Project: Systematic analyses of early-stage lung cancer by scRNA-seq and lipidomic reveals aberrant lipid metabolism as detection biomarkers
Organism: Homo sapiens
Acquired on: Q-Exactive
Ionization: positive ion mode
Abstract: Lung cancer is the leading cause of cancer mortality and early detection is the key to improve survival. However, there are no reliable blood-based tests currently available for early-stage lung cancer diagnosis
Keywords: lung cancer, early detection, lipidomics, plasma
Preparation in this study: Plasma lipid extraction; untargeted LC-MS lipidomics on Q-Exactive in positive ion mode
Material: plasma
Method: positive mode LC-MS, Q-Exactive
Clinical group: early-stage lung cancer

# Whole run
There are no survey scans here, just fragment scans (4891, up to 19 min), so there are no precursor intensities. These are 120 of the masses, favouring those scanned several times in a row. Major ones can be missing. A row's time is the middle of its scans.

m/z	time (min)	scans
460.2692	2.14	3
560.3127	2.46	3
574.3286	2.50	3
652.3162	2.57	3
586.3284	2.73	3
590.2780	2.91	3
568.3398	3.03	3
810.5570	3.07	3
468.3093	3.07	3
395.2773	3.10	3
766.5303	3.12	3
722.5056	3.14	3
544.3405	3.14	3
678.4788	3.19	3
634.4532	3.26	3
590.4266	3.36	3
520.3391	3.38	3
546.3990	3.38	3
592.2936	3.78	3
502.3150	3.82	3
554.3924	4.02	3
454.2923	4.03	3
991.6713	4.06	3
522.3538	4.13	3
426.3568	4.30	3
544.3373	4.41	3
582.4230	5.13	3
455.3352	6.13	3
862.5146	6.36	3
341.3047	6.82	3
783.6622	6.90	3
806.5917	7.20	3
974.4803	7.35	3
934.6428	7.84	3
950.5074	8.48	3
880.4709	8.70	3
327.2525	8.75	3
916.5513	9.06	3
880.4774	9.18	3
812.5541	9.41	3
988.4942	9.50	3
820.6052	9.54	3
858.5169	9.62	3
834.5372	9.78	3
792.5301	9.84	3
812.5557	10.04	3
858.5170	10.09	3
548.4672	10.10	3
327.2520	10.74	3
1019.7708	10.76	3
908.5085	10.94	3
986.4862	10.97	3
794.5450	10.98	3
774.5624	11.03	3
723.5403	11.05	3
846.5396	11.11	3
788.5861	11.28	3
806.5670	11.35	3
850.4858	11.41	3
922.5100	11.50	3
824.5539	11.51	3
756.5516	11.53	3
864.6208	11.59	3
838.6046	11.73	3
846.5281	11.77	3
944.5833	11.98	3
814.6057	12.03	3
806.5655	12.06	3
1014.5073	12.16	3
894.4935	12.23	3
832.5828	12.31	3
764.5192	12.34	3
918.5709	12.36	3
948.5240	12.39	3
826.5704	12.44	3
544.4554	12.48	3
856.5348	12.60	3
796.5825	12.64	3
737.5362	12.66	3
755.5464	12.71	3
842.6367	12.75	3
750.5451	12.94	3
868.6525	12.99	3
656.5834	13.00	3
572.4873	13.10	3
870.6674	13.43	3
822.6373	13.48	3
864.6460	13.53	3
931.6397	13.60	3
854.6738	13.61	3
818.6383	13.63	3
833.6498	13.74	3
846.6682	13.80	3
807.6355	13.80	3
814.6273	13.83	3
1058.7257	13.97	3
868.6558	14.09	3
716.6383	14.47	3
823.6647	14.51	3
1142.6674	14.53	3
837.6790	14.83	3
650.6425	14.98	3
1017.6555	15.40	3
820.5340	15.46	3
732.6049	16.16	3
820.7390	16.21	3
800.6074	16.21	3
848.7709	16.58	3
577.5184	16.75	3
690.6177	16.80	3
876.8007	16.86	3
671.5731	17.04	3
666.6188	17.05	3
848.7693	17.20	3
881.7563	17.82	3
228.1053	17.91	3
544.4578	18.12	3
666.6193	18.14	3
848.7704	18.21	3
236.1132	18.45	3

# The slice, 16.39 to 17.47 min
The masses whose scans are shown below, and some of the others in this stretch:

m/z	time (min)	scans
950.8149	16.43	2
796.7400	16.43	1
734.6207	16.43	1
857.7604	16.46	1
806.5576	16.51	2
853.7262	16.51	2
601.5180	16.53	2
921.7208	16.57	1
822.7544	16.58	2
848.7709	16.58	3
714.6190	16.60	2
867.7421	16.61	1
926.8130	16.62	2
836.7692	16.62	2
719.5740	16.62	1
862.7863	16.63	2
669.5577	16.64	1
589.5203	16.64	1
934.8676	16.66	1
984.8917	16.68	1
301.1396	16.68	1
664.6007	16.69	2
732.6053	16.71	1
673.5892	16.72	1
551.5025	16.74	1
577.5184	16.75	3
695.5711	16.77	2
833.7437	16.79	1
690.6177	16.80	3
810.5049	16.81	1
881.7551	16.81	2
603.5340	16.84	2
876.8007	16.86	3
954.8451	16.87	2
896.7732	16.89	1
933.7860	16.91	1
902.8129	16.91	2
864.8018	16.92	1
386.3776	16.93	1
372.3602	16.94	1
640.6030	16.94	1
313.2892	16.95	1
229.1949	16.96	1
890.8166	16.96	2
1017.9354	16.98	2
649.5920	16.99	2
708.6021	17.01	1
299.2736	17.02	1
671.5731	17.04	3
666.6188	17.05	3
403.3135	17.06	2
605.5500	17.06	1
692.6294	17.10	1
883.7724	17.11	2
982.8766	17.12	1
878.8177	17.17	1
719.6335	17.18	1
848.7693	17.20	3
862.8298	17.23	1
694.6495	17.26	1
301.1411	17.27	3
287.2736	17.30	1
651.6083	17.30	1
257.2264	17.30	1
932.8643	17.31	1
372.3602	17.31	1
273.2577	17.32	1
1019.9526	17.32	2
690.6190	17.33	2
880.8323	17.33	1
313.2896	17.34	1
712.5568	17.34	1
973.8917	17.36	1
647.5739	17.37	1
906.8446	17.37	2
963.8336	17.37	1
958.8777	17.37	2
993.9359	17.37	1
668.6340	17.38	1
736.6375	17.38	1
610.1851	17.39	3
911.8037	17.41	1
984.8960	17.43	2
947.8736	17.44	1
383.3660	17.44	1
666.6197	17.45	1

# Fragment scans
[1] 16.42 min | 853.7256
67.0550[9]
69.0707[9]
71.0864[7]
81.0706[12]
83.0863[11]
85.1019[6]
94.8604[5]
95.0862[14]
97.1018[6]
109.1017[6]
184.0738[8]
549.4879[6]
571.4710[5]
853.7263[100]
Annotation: Low-mass fragments fit 109.1017 C8H13+, 97.1018 C7H13+, 95.0862 C7H11+, 85.1019 C6H13+, 83.0863 C6H11+, 81.0706 C6H9+, 71.0864 C5H11+, 69.0707 C5H9+, 67.0550 C5H7+.

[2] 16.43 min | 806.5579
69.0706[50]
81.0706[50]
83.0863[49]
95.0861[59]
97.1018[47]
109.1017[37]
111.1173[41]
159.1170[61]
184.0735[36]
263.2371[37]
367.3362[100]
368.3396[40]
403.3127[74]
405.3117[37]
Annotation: Low-mass fragments fit 111.1173 C8H15+, 109.1017 C8H13+, 97.1018 C7H13+, 95.0861 C7H11+, 83.0863 C6H11+, 81.0706 C6H9+, 69.0706 C5H9+.

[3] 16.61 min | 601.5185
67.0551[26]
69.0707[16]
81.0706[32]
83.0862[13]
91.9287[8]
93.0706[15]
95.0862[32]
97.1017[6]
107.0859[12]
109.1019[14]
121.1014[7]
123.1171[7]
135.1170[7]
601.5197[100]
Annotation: Ion C39H69O4+, likely [M+H-H2O]+ of C39H70O5; structure open. Estimated probability 0.90. Likely class: Glycerolipids.
Annotated peaks: m/z 67.0551 C5H7+ | m/z 69.0707 C5H9+ | m/z 81.0706 C6H9+ | m/z 83.0862 C6H11+ | m/z 93.0706 C7H9+ | m/z 95.0862 C7H11+ | m/z 97.1017 C7H13+ | m/z 107.0859 C8H11+ | m/z 109.1019 C8H13+ | m/z 121.1014 C9H13+ | m/z 123.1171 C9H15+ | m/z 135.1170 C10H15+ | m/z 601.5197 precursor

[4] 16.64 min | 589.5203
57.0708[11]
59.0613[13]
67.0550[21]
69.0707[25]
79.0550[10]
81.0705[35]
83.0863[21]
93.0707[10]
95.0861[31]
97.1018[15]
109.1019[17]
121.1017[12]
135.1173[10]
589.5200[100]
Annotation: Composition C38H69O4+; not identified further. Estimated probability 0.99. Likely class: Glycerolipids.
Annotated peaks: m/z 57.0708 C4H9+ | m/z 67.0550 C5H7+ | m/z 69.0707 C5H9+ | m/z 79.0550 C6H7+ | m/z 81.0705 C6H9+ | m/z 83.0863 C6H11+ | m/z 93.0707 C7H9+ | m/z 95.0861 C7H11+ | m/z 97.1018 C7H13+ | m/z 109.1019 C8H13+ | m/z 121.1017 C9H13+ | m/z 135.1173 C10H15+ | m/z 589.5200 precursor

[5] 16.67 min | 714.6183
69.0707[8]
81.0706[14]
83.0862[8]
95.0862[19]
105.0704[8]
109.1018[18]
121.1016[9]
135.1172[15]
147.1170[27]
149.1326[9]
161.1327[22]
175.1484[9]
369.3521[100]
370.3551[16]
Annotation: Level 3: CE 22:6 | C49H76O2 | [M+NH4]+.
Annotated peaks: m/z 69.0707 C5H9+ | m/z 81.0706 C6H9+ | m/z 83.0862 C6H11+ | m/z 95.0862 C7H11+ | m/z 105.0704 C8H9+ | m/z 109.1018 C8H13+ | m/z 121.1016 C9H13+ | m/z 135.1172 C10H15+ | m/z 147.1170 C11H15+ | m/z 149.1326 C11H17+ | m/z 161.1327 C12H17+ | m/z 175.1484 C13H19+ | m/z 369.3521 C27H45+

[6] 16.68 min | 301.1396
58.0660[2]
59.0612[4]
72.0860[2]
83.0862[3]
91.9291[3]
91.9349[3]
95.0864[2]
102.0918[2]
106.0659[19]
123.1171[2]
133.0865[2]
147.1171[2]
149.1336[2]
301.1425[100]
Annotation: Tentative composition C16H22NaO4+. A better scan would help confirm this.

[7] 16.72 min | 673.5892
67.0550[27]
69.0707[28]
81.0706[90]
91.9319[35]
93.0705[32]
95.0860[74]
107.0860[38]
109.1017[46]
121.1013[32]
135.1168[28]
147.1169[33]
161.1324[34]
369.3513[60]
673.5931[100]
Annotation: Likely the lipid CE 20:4 (C47H76O2, [M+H]+). Estimated probability 0.84.
Annotated peaks: m/z 67.0550 C5H7+ | m/z 69.0707 C5H9+ | m/z 81.0706 C6H9+ | m/z 93.0705 C7H9+ | m/z 95.0860 C7H11+ | m/z 107.0860 C8H11+ | m/z 109.1017 C8H13+ | m/z 121.1013 C9H13+ | m/z 135.1168 C10H15+ | m/z 147.1169 C11H15+ | m/z 161.1324 C12H17+ | m/z 369.3513 C27H45+ | m/z 673.5931 precursor

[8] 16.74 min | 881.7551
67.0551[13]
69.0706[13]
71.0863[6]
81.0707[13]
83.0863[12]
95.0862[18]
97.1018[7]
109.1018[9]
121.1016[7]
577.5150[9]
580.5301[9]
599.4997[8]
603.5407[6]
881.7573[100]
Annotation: Ion C55H102NaO6+, likely [M+Na]+ of C55H102O6; structure open. Estimated probability 0.87. Likely class: Glycerolipids.
Annotated peaks: m/z 67.0551 C5H7+ | m/z 69.0706 C5H9+ | m/z 71.0863 C5H11+ | m/z 81.0707 C6H9+ | m/z 83.0863 C6H11+ | m/z 95.0862 C7H11+ | m/z 97.1018 C7H13+ | m/z 109.1018 C8H13+ | m/z 121.1016 C9H13+ | m/z 577.5150 C35H70NaO4+ | m/z 599.4997 C37H68NaO4+ | m/z 881.7573 precursor

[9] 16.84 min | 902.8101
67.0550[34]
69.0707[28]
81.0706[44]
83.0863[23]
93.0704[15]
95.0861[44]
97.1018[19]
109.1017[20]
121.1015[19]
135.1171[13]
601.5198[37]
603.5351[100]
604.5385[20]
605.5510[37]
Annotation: Ion C57H108NO6+, likely [M+NH4]+ of C57H104O6; structure open. Estimated probability 0.99.
Annotated peaks: m/z 67.0550 C5H7+ | m/z 69.0707 C5H9+ | m/z 81.0706 C6H9+ | m/z 83.0863 C6H11+ | m/z 93.0704 C7H9+ | m/z 95.0861 C7H11+ | m/z 97.1018 C7H13+ | m/z 109.1017 C8H13+ | m/z 121.1015 C9H13+ | m/z 135.1171 C10H15+ | m/z 601.5198 C39H69O4+ | m/z 603.5351 C39H71O4+ | m/z 605.5510 C39H73O4+

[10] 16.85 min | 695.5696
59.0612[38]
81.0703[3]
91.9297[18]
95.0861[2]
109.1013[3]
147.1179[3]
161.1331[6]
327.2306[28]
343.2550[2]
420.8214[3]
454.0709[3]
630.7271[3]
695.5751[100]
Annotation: Elutes with scan 7, and the two masses fit one molecule, C47H76O2, as [M+H]+ there and [M+Na]+ here. That would make the ion C47H76NaO2+.

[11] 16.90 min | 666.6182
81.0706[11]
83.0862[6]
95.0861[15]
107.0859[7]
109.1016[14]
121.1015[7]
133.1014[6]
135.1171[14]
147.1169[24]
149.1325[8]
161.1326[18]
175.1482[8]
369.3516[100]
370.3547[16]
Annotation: Lipid: CE 18:2 (C45H76O2, [M+NH4]+).
Annotated peaks: m/z 81.0706 C6H9+ | m/z 83.0862 C6H11+ | m/z 95.0861 C7H11+ | m/z 107.0859 C8H11+ | m/z 109.1016 C8H13+ | m/z 121.1015 C9H13+ | m/z 133.1014 C10H13+ | m/z 135.1171 C10H15+ | m/z 147.1169 C11H15+ | m/z 149.1325 C11H17+ | m/z 161.1326 C12H17+ | m/z 175.1482 C13H19+ | m/z 369.3516 C27H45+

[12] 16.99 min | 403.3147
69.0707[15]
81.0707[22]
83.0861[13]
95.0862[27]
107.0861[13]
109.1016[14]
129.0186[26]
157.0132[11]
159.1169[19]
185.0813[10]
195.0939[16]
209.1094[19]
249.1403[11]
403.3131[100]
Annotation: Low-mass fragments fit 109.1016 C8H13+, 107.0861 C8H11+, 95.0862 C7H11+, 83.0861 C6H11+, 81.0707 C6H9+, 69.0707 C5H9+.

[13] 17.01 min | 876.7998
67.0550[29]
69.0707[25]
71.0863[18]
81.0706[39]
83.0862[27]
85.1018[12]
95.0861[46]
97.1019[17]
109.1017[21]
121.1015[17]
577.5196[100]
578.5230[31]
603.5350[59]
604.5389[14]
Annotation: This mass peaks at the same time as that of scan 8, and the two masses fit one molecule, C55H102O6, as [M+Na]+ there and [M+NH4]+ here. [M+NH4]+ of TG 52:2, C55H102O6 (rule-based lipid annotation).
Annotated peaks: m/z 67.0550 C5H7+ | m/z 69.0707 C5H9+ | m/z 71.0863 C5H11+ | m/z 81.0706 C6H9+ | m/z 83.0862 C6H11+ | m/z 85.1018 C6H13+ | m/z 95.0861 C7H11+ | m/z 97.1019 C7H13+ | m/z 109.1017 C8H13+ | m/z 121.1015 C9H13+ | m/z 577.5196 C37H69O4+ | m/z 603.5350 C39H71O4+

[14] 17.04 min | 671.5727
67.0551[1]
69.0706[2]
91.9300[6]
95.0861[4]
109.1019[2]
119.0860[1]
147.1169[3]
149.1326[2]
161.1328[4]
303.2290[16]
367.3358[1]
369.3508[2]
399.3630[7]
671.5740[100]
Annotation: Appears at about the same time as scan 11, and the two masses fit one molecule, C45H76O2, as [M+NH4]+ there and [M+Na]+ here. So this ion is probably C45H76NaO2+.
Annotated peaks: m/z 67.0551 C5H7+ | m/z 69.0706 C5H9+ | m/z 95.0861 C7H11+ | m/z 109.1019 C8H13+ | m/z 119.0860 C9H11+ | m/z 147.1169 C11H15+ | m/z 149.1326 C11H17+ | m/z 161.1328 C12H17+ | m/z 303.2290 C18H32NaO2+ | m/z 671.5740 precursor

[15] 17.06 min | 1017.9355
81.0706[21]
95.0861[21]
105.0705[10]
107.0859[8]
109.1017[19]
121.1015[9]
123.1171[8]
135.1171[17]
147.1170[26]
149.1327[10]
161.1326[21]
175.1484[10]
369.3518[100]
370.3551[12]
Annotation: Low-mass fragments fit 109.1017 C8H13+, 107.0859 C8H11+, 105.0705 C8H9+, 95.0861 C7H11+, 81.0706 C6H9+.

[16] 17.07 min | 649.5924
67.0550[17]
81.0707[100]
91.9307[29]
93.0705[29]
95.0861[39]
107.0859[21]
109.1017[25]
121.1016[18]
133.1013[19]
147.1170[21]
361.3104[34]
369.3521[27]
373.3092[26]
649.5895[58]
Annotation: Appears at about the same time as scan 11, and together they fit one molecule, C45H76O2, as [M+NH4]+ there and [M+H]+ here. Tentatively the lipid CE 18:2 (C45H76O2, [M+H]+). Estimated probability 0.53.
Annotated peaks: m/z 67.0550 C5H7+ | m/z 81.0707 C6H9+ | m/z 93.0705 C7H9+ | m/z 95.0861 C7H11+ | m/z 107.0859 C8H11+ | m/z 109.1017 C8H13+ | m/z 121.1016 C9H13+ | m/z 133.1013 C10H13+ | m/z 147.1170 C11H15+ | m/z 361.3104 C24H41O2+ | m/z 369.3521 C27H45+ | m/z 373.3092 C25H41O2+ | m/z 649.5895 precursor

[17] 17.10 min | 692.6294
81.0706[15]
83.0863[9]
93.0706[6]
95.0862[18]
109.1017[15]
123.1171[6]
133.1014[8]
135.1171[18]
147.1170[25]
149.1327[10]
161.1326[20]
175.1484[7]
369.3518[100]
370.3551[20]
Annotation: Ion C47H82NO2+, likely [M+NH4]+ of C47H78O2; structure open. Estimated probability 0.99. Likely class: Steroids and steroid derivatives.
Annotated peaks: m/z 81.0706 C6H9+ | m/z 83.0863 C6H11+ | m/z 93.0706 C7H9+ | m/z 95.0862 C7H11+ | m/z 109.1017 C8H13+ | m/z 123.1171 C9H15+ | m/z 133.1014 C10H13+ | m/z 135.1171 C10H15+ | m/z 147.1170 C11H15+ | m/z 149.1327 C11H17+ | m/z 161.1326 C12H17+ | m/z 175.1484 C13H19+ | m/z 369.3518 C27H45+

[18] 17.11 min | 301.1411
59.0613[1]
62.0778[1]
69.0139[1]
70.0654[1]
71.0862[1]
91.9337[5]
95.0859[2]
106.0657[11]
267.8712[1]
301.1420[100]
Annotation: Tentative composition C16H22NaO4+. A better scan would help confirm this.

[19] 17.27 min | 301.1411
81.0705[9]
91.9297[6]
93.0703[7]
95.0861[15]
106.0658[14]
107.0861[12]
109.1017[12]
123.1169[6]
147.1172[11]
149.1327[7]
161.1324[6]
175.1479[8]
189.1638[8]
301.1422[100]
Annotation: Tentative composition C16H22NaO4+. A better scan would help confirm this. Estimated probability 0.74.
Annotated peaks: m/z 81.0705 C6H9+ | m/z 93.0703 C7H9+ | m/z 95.0861 C7H11+ | m/z 107.0861 C8H11+ | m/z 109.1017 C8H13+ | m/z 123.1169 C9H15+ | m/z 147.1172 C11H15+ | m/z 149.1327 C11H17+ | m/z 161.1324 C12H17+ | m/z 301.1422 precursor

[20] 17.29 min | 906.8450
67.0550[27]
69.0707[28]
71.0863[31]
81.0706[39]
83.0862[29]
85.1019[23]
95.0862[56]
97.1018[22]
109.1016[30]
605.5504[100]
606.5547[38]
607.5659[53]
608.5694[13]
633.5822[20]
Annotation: triacylglycerol; TG 54:1; C57H108O6; [M+NH4]+. Sum composition; the individual chains are not resolved.
Annotated peaks: m/z 67.0550 C5H7+ | m/z 69.0707 C5H9+ | m/z 71.0863 C5H11+ | m/z 81.0706 C6H9+ | m/z 83.0862 C6H11+ | m/z 85.1019 C6H13+ | m/z 95.0862 C7H11+ | m/z 97.1018 C7H13+ | m/z 109.1016 C8H13+ | m/z 605.5504 C39H73O4+ | m/z 607.5659 C39H75O4+ | m/z 633.5822 C41H77O4+

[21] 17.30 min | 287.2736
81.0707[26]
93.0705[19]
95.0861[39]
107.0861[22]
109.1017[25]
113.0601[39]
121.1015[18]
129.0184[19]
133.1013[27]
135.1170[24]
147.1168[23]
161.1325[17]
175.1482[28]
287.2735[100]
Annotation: Composition C21H35+; not identified further. Estimated probability 0.99.
Annotated peaks: m/z 81.0707 C6H9+ | m/z 93.0705 C7H9+ | m/z 95.0861 C7H11+ | m/z 107.0861 C8H11+ | m/z 109.1017 C8H13+ | m/z 121.1015 C9H13+ | m/z 133.1013 C10H13+ | m/z 135.1170 C10H15+ | m/z 147.1168 C11H15+ | m/z 161.1325 C12H17+ | m/z 175.1482 C13H19+ | m/z 287.2735 precursor

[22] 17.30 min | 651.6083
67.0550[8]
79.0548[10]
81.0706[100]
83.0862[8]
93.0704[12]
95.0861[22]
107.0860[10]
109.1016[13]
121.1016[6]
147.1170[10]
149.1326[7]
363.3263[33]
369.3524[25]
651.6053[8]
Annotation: Tentatively the lipid CE 18:1 (C45H78O2, [M+H]+). Estimated probability 0.59.
Annotated peaks: m/z 67.0550 C5H7+ | m/z 79.0548 C6H7+ | m/z 81.0706 C6H9+ | m/z 83.0862 C6H11+ | m/z 93.0704 C7H9+ | m/z 95.0861 C7H11+ | m/z 107.0860 C8H11+ | m/z 109.1016 C8H13+ | m/z 121.1016 C9H13+ | m/z 147.1170 C11H15+ | m/z 149.1326 C11H17+ | m/z 363.3263 C24H43O2+ | m/z 369.3524 C27H45+ | m/z 651.6053 precursor

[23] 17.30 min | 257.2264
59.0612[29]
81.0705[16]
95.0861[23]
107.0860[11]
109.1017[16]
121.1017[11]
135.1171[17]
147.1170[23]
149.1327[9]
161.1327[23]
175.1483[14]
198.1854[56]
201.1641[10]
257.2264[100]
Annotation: Composition C19H29+; not identified further. Estimated probability 0.97.
Annotated peaks: m/z 81.0705 C6H9+ | m/z 95.0861 C7H11+ | m/z 107.0860 C8H11+ | m/z 109.1017 C8H13+ | m/z 121.1017 C9H13+ | m/z 135.1171 C10H15+ | m/z 147.1170 C11H15+ | m/z 149.1327 C11H17+ | m/z 161.1327 C12H17+ (loss of C7H12) | m/z 175.1483 C13H19+ (loss of C6H10) | m/z 201.1641 C15H21+ (loss of C4H8) | m/z 257.2264 precursor
Possible structures (probability): CC12C=CCC1C1CC=C3CCCCC3(C)C1CC2 as [M+H]+: 0.21 | Androstenol, CC12C=CCC1C1CCC3CC(O)CCC3(C)C1CC2 as [M+H-H2O]+: 0.07 | Androstane-3,17-diol, CC12CCC3C(CCC4CC(O)CCC43C)C1CCC2O as [M+H-2H2O]+: 0.06 | CC12CCCC=C1CCC1C2CCC2(C)C(O)CCC12 as [M+H-H2O]+: 0.04 | something else: 0.62

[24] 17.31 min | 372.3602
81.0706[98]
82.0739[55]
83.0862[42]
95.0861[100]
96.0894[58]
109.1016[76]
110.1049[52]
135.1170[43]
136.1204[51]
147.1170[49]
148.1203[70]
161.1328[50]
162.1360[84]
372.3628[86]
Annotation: Low-mass fragments fit 109.1016 C8H13+, 95.0861 C7H11+, 83.0862 C6H11+, 81.0706 C6H9+.

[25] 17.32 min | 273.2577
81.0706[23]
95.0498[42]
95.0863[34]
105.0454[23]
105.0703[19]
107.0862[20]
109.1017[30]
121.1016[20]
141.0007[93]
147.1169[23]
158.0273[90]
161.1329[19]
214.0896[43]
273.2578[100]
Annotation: Tentative composition C20H33+. Estimated probability 0.74.
Annotated peaks: m/z 81.0706 C6H9+ | m/z 95.0863 C7H11+ | m/z 105.0703 C8H9+ | m/z 107.0862 C8H11+ | m/z 109.1017 C8H13+ | m/z 121.1016 C9H13+ | m/z 147.1169 C11H15+ | m/z 161.1329 C12H17+ | m/z 273.2578 precursor

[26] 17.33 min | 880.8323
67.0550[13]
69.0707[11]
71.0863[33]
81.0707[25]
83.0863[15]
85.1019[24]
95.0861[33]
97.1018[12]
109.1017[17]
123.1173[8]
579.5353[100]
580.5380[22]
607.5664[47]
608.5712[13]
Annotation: Composition C55H110NO6+; not identified further. Estimated probability 1.00.
Annotated peaks: m/z 67.0550 C5H7+ | m/z 69.0707 C5H9+ | m/z 71.0863 C5H11+ | m/z 81.0707 C6H9+ | m/z 83.0863 C6H11+ | m/z 85.1019 C6H13+ | m/z 95.0861 C7H11+ | m/z 97.1018 C7H13+ | m/z 109.1017 C8H13+ | m/z 123.1173 C9H15+ | m/z 579.5353 C37H71O4+ | m/z 607.5664 C39H75O4+

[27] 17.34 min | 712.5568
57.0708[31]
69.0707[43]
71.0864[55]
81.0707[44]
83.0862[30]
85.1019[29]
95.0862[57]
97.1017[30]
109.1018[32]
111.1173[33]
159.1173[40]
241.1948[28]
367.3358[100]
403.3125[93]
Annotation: Low-mass fragments fit 111.1173 C8H15+, 109.1018 C8H13+, 97.1017 C7H13+, 95.0862 C7H11+, 85.1019 C6H13+, 83.0862 C6H11+, 81.0707 C6H9+, 71.0864 C5H11+, 69.0707 C5H9+, 57.0708 C4H9+.

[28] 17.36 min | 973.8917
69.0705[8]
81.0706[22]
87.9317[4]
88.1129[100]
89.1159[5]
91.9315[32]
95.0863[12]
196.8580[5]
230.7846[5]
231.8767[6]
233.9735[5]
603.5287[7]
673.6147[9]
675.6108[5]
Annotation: Composition C61H117N2O6+; not identified further. Another ion of the same compound would help confirm this. Estimated probability 0.94.
Annotated peaks: m/z 69.0705 C5H9+ | m/z 81.0706 C6H9+ | m/z 88.1129 C5H14N+ | m/z 95.0863 C7H11+ | m/z 603.5287 C34H71N2O6+ | m/z 675.6108 C42H79N2O4+

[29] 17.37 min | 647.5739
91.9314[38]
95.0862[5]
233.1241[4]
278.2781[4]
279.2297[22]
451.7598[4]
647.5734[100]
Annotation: Composition C43H76NaO2+; not identified further. A better scan would help confirm this.

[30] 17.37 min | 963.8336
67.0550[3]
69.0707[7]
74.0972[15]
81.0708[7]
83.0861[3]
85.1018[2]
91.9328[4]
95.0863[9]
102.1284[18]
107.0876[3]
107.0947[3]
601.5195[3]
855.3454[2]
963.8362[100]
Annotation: Tentative composition C61H112NaO6+.

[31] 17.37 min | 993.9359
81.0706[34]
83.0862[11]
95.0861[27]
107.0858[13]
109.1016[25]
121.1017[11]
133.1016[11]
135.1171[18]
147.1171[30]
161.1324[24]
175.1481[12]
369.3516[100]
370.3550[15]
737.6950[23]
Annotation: Low-mass fragments fit 121.1017 C9H13+, 109.1016 C8H13+, 95.0861 C7H11+, 83.0862 C6H11+, 81.0706 C6H9+.

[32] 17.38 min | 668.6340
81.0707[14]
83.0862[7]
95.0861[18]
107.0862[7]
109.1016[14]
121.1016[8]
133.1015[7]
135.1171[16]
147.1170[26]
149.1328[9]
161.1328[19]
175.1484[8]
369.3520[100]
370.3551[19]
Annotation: Comes out with scan 22, and the two masses fit one molecule, C45H78O2, as [M+H]+ there and [M+NH4]+ here. cholesteryl ester; CE 18:1; C45H78O2; [M+NH4]+. Double-bond position and branching are not determined.
Annotated peaks: m/z 81.0707 C6H9+ | m/z 83.0862 C6H11+ | m/z 95.0861 C7H11+ | m/z 107.0862 C8H11+ | m/z 109.1016 C8H13+ | m/z 121.1016 C9H13+ | m/z 133.1015 C10H13+ | m/z 135.1171 C10H15+ | m/z 147.1170 C11H15+ | m/z 149.1328 C11H17+ | m/z 161.1328 C12H17+ | m/z 175.1484 C13H19+ | m/z 369.3520 C27H45+

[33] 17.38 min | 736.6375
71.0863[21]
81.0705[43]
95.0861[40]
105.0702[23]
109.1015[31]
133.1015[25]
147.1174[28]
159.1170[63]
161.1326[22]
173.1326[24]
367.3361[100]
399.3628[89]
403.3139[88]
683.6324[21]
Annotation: Low-mass fragments fit 95.0861 C7H11+, 81.0705 C6H9+, 71.0863 C5H11+.

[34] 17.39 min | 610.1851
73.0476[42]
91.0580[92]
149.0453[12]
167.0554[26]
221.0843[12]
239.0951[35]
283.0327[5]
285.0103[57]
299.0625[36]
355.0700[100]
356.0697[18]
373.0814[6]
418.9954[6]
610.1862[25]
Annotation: Likely siloxane background ion. Estimated probability 0.95.

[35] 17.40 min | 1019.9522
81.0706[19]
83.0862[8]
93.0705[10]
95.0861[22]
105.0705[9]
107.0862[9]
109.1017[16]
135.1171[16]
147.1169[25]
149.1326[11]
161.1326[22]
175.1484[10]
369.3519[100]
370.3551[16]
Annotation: Tentatively CC(C)CCCC(C)C1CCC2C3CC=C4CC(CCCCCCCCC=CCCCCCCCC(=O)OC5CCC6(C)C(=CCC7C6CCC6(C)C(C(C)CCCC(C)C)CCC76)C5)CCC4(C)C3CCC12C or a related isomer (C72H122O2, [M+H]+). A better scan would help confirm this. Estimated probability 0.59.
Annotated peaks: m/z 81.0706 C6H9+ | m/z 83.0862 C6H11+ | m/z 93.0705 C7H9+ | m/z 95.0861 C7H11+ | m/z 105.0705 C8H9+ | m/z 107.0862 C8H11+ | m/z 109.1017 C8H13+ | m/z 135.1171 C10H15+ | m/z 147.1169 C11H15+ | m/z 149.1326 C11H17+ | m/z 161.1326 C12H17+ | m/z 175.1484 C13H19+ | m/z 369.3519 C27H45+

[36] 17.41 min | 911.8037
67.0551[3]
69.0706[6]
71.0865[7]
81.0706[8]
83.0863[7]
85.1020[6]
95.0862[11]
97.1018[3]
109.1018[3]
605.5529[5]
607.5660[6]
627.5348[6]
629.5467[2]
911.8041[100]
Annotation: Elutes with scan 20, and together they fit one molecule, C57H108O6, as [M+NH4]+ there and [M+Na]+ here. So this ion is probably C57H108NaO6+.
Annotated peaks: m/z 67.0551 C5H7+ | m/z 69.0706 C5H9+ | m/z 71.0865 C5H11+ | m/z 81.0706 C6H9+ | m/z 83.0863 C6H11+ | m/z 85.1020 C6H13+ | m/z 95.0862 C7H11+ | m/z 97.1018 C7H13+ | m/z 109.1018 C8H13+ | m/z 627.5348 C39H72NaO4+ | m/z 629.5467 C39H74NaO4+ | m/z 911.8041 precursor

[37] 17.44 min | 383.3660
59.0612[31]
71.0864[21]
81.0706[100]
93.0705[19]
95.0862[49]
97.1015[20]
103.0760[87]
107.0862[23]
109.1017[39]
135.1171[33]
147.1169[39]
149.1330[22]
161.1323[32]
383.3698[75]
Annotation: Composition C28H47+; not identified further. Estimated probability 0.98. Likely class: Steroids and steroid derivatives. A better scan would help confirm this.
Annotated peaks: m/z 71.0864 C5H11+ | m/z 81.0706 C6H9+ | m/z 93.0705 C7H9+ | m/z 95.0862 C7H11+ | m/z 97.1015 C7H13+ | m/z 107.0862 C8H11+ | m/z 109.1017 C8H13+ | m/z 135.1171 C10H15+ | m/z 147.1169 C11H15+ | m/z 149.1330 C11H17+ | m/z 161.1323 C12H17+ | m/z 383.3698 precursor
Possible structures (probability): Campesterol, CC(C)C(C)CCC(C)C1CCC2C3CC=C4CC(O)CCC4(C)C3CCC12C as [M+H-H2O]+: 0.23 | 6alpha-hydroxycampestanol, CC(C)C(C)CCC(C)C1CCC2C3CC(O)C4CC(O)CCC4(C)C3CCC12C as [M+H-2H2O]+: 0.03 | something else: 0.74

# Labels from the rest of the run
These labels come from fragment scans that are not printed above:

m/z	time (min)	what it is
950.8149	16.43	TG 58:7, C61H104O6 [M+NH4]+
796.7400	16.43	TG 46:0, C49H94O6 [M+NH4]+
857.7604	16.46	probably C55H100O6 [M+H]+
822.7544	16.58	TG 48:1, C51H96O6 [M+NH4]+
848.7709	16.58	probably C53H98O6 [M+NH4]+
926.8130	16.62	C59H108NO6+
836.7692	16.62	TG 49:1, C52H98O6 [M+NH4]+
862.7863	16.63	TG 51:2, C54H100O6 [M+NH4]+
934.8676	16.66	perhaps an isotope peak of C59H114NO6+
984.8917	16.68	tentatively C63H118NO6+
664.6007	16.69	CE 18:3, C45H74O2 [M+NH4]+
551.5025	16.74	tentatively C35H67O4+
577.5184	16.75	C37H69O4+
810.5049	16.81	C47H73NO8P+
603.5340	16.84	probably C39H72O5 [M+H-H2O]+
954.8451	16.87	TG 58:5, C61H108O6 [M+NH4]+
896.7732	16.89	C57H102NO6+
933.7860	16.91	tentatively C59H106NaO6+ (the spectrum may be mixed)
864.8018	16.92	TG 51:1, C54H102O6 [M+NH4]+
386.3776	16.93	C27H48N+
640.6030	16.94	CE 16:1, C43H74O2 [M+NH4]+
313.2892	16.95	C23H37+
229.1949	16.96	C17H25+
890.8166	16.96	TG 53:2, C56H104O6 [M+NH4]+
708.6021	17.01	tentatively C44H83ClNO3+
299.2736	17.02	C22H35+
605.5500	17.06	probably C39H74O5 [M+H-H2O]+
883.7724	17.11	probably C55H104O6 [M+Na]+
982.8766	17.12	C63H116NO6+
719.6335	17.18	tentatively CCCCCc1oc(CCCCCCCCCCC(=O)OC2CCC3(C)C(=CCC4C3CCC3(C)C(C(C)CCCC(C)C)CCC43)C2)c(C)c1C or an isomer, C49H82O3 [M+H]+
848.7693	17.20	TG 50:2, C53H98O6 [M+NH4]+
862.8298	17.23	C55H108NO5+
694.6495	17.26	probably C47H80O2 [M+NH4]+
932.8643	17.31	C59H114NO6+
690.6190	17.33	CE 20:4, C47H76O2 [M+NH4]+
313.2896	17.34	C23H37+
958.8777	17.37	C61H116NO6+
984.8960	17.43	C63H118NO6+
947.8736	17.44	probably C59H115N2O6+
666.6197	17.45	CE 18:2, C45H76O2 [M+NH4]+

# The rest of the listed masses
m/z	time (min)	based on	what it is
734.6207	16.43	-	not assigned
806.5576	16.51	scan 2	not assigned
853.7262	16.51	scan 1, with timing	probably [M+Na]+ of the molecule that gives 848.7709 (C53H98O6)
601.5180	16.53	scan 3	probably C39H70O5 [M+H-H2O]+
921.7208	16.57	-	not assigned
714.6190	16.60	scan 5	CE 22:6, C49H76O2 [M+NH4]+
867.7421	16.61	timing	probably [M+Na]+ of the molecule that gives 862.7863 (TG 51:2)
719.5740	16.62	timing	probably [M+Na]+ of the molecule that gives 714.6190 (CE 22:6)
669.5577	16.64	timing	probably [M+Na]+ of the molecule that gives 664.6007 (CE 18:3)
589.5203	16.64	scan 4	C38H69O4+
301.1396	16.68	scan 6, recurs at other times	tentatively C16H22NaO4+ (perhaps background, or a peak's tail)
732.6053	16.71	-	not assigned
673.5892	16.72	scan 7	likely CE 20:4, C47H76O2 [M+H]+
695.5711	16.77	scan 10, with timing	probably [M+Na]+ of the molecule that gives 673.5892 (likely CE 20:4)
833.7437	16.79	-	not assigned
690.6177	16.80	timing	probably [M+NH4]+ of the molecule that gives 673.5892 (likely CE 20:4)
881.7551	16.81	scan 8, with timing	probably [M+Na]+ of the molecule that gives 876.8007 (TG 52:2)
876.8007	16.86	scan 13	TG 52:2, C55H102O6 [M+NH4]+
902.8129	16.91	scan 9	probably C57H104O6 [M+NH4]+
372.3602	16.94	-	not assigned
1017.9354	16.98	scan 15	not assigned
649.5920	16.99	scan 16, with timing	probably [M+H]+ of the molecule that gives 666.6188 (CE 18:2)
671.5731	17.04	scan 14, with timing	probably [M+Na]+ of the molecule that gives 666.6188 (CE 18:2)
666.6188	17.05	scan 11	CE 18:2, C45H76O2 [M+NH4]+
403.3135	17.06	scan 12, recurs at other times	not assigned (perhaps background, or a peak's tail)
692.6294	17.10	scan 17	probably C47H78O2 [M+NH4]+
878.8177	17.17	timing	probably [M+NH4]+ of the molecule that gives 883.7724 (C55H104O6)
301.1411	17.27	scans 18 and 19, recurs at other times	tentatively C16H22NaO4+ (perhaps background, or a peak's tail)
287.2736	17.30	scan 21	C21H35+
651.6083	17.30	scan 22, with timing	probably [M+H]+ of the molecule that gives 668.6340 (CE 18:1)
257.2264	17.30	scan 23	C19H29+
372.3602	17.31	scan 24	not assigned
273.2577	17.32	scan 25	tentatively C20H33+
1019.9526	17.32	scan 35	tentatively CC(C)CCCC(C)C1CCC2C3CC=C4CC(CCCCCCCCC=CCCCCCCCC(=O)OC5CCC6(C)C(=CCC7C6CCC6(C)C(C(C)CCCC(C)C)CCC76)C5)CCC4(C)C3CCC12C or an isomer, C72H122O2 [M+H]+
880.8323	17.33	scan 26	C55H110NO6+
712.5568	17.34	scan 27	not assigned
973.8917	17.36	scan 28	probably C61H117N2O6+
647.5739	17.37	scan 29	probably C43H76NaO2+
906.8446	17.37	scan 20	TG 54:1, C57H108O6 [M+NH4]+
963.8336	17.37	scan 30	tentatively C61H112NaO6+
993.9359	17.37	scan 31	not assigned
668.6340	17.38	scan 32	CE 18:1, C45H78O2 [M+NH4]+
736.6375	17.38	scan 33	not assigned
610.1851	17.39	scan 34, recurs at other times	probably a siloxane background ion (perhaps background, or a peak's tail)
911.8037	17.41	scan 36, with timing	probably [M+Na]+ of the molecule that gives 906.8446 (TG 54:1)
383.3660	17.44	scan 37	probably C28H47+

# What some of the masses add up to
- At 16.58 min, 2 masses probably come from one molecule, C53H98O6: 848.7709 [M+NH4]+ and 853.7262 [M+Na]+.
- At 16.60 min, 2 masses probably come from one molecule, CE 22:6 (C49H76O2): 714.6190 [M+NH4]+ and 719.5740 [M+Na]+.
- At 16.63 min, 2 masses probably come from one molecule, TG 51:2 (C54H100O6): 862.7863 [M+NH4]+ and 867.7421 [M+Na]+.
- At 16.69 min, 2 masses probably come from one molecule, CE 18:3 (C45H74O2): 664.6007 [M+NH4]+ and 669.5577 [M+Na]+.
- At 16.72 min, 3 masses probably come from one molecule, likely CE 20:4 (C47H76O2): 673.5892 [M+H]+, 695.5711 [M+Na]+ and 690.6177 [M+NH4]+.
- At 16.86 min, 2 masses probably come from one molecule, TG 52:2 (C55H102O6): 876.8007 [M+NH4]+ and 881.7551 [M+Na]+.
- At 17.05 min, 3 masses probably come from one molecule, CE 18:2 (C45H76O2): 666.6188 [M+NH4]+, 649.5920 [M+H]+ and 671.5731 [M+Na]+.
- At 17.11 min, 2 masses probably come from one molecule, C55H104O6: 883.7724 [M+Na]+ and 878.8177 [M+NH4]+.
- At 17.37 min, 2 masses probably come from one molecule, TG 54:1 (C57H108O6): 906.8446 [M+NH4]+ and 911.8037 [M+Na]+.
- At 17.38 min, 2 masses probably come from one molecule, CE 18:1 (C45H78O2): 668.6340 [M+NH4]+ and 651.6083 [M+H]+.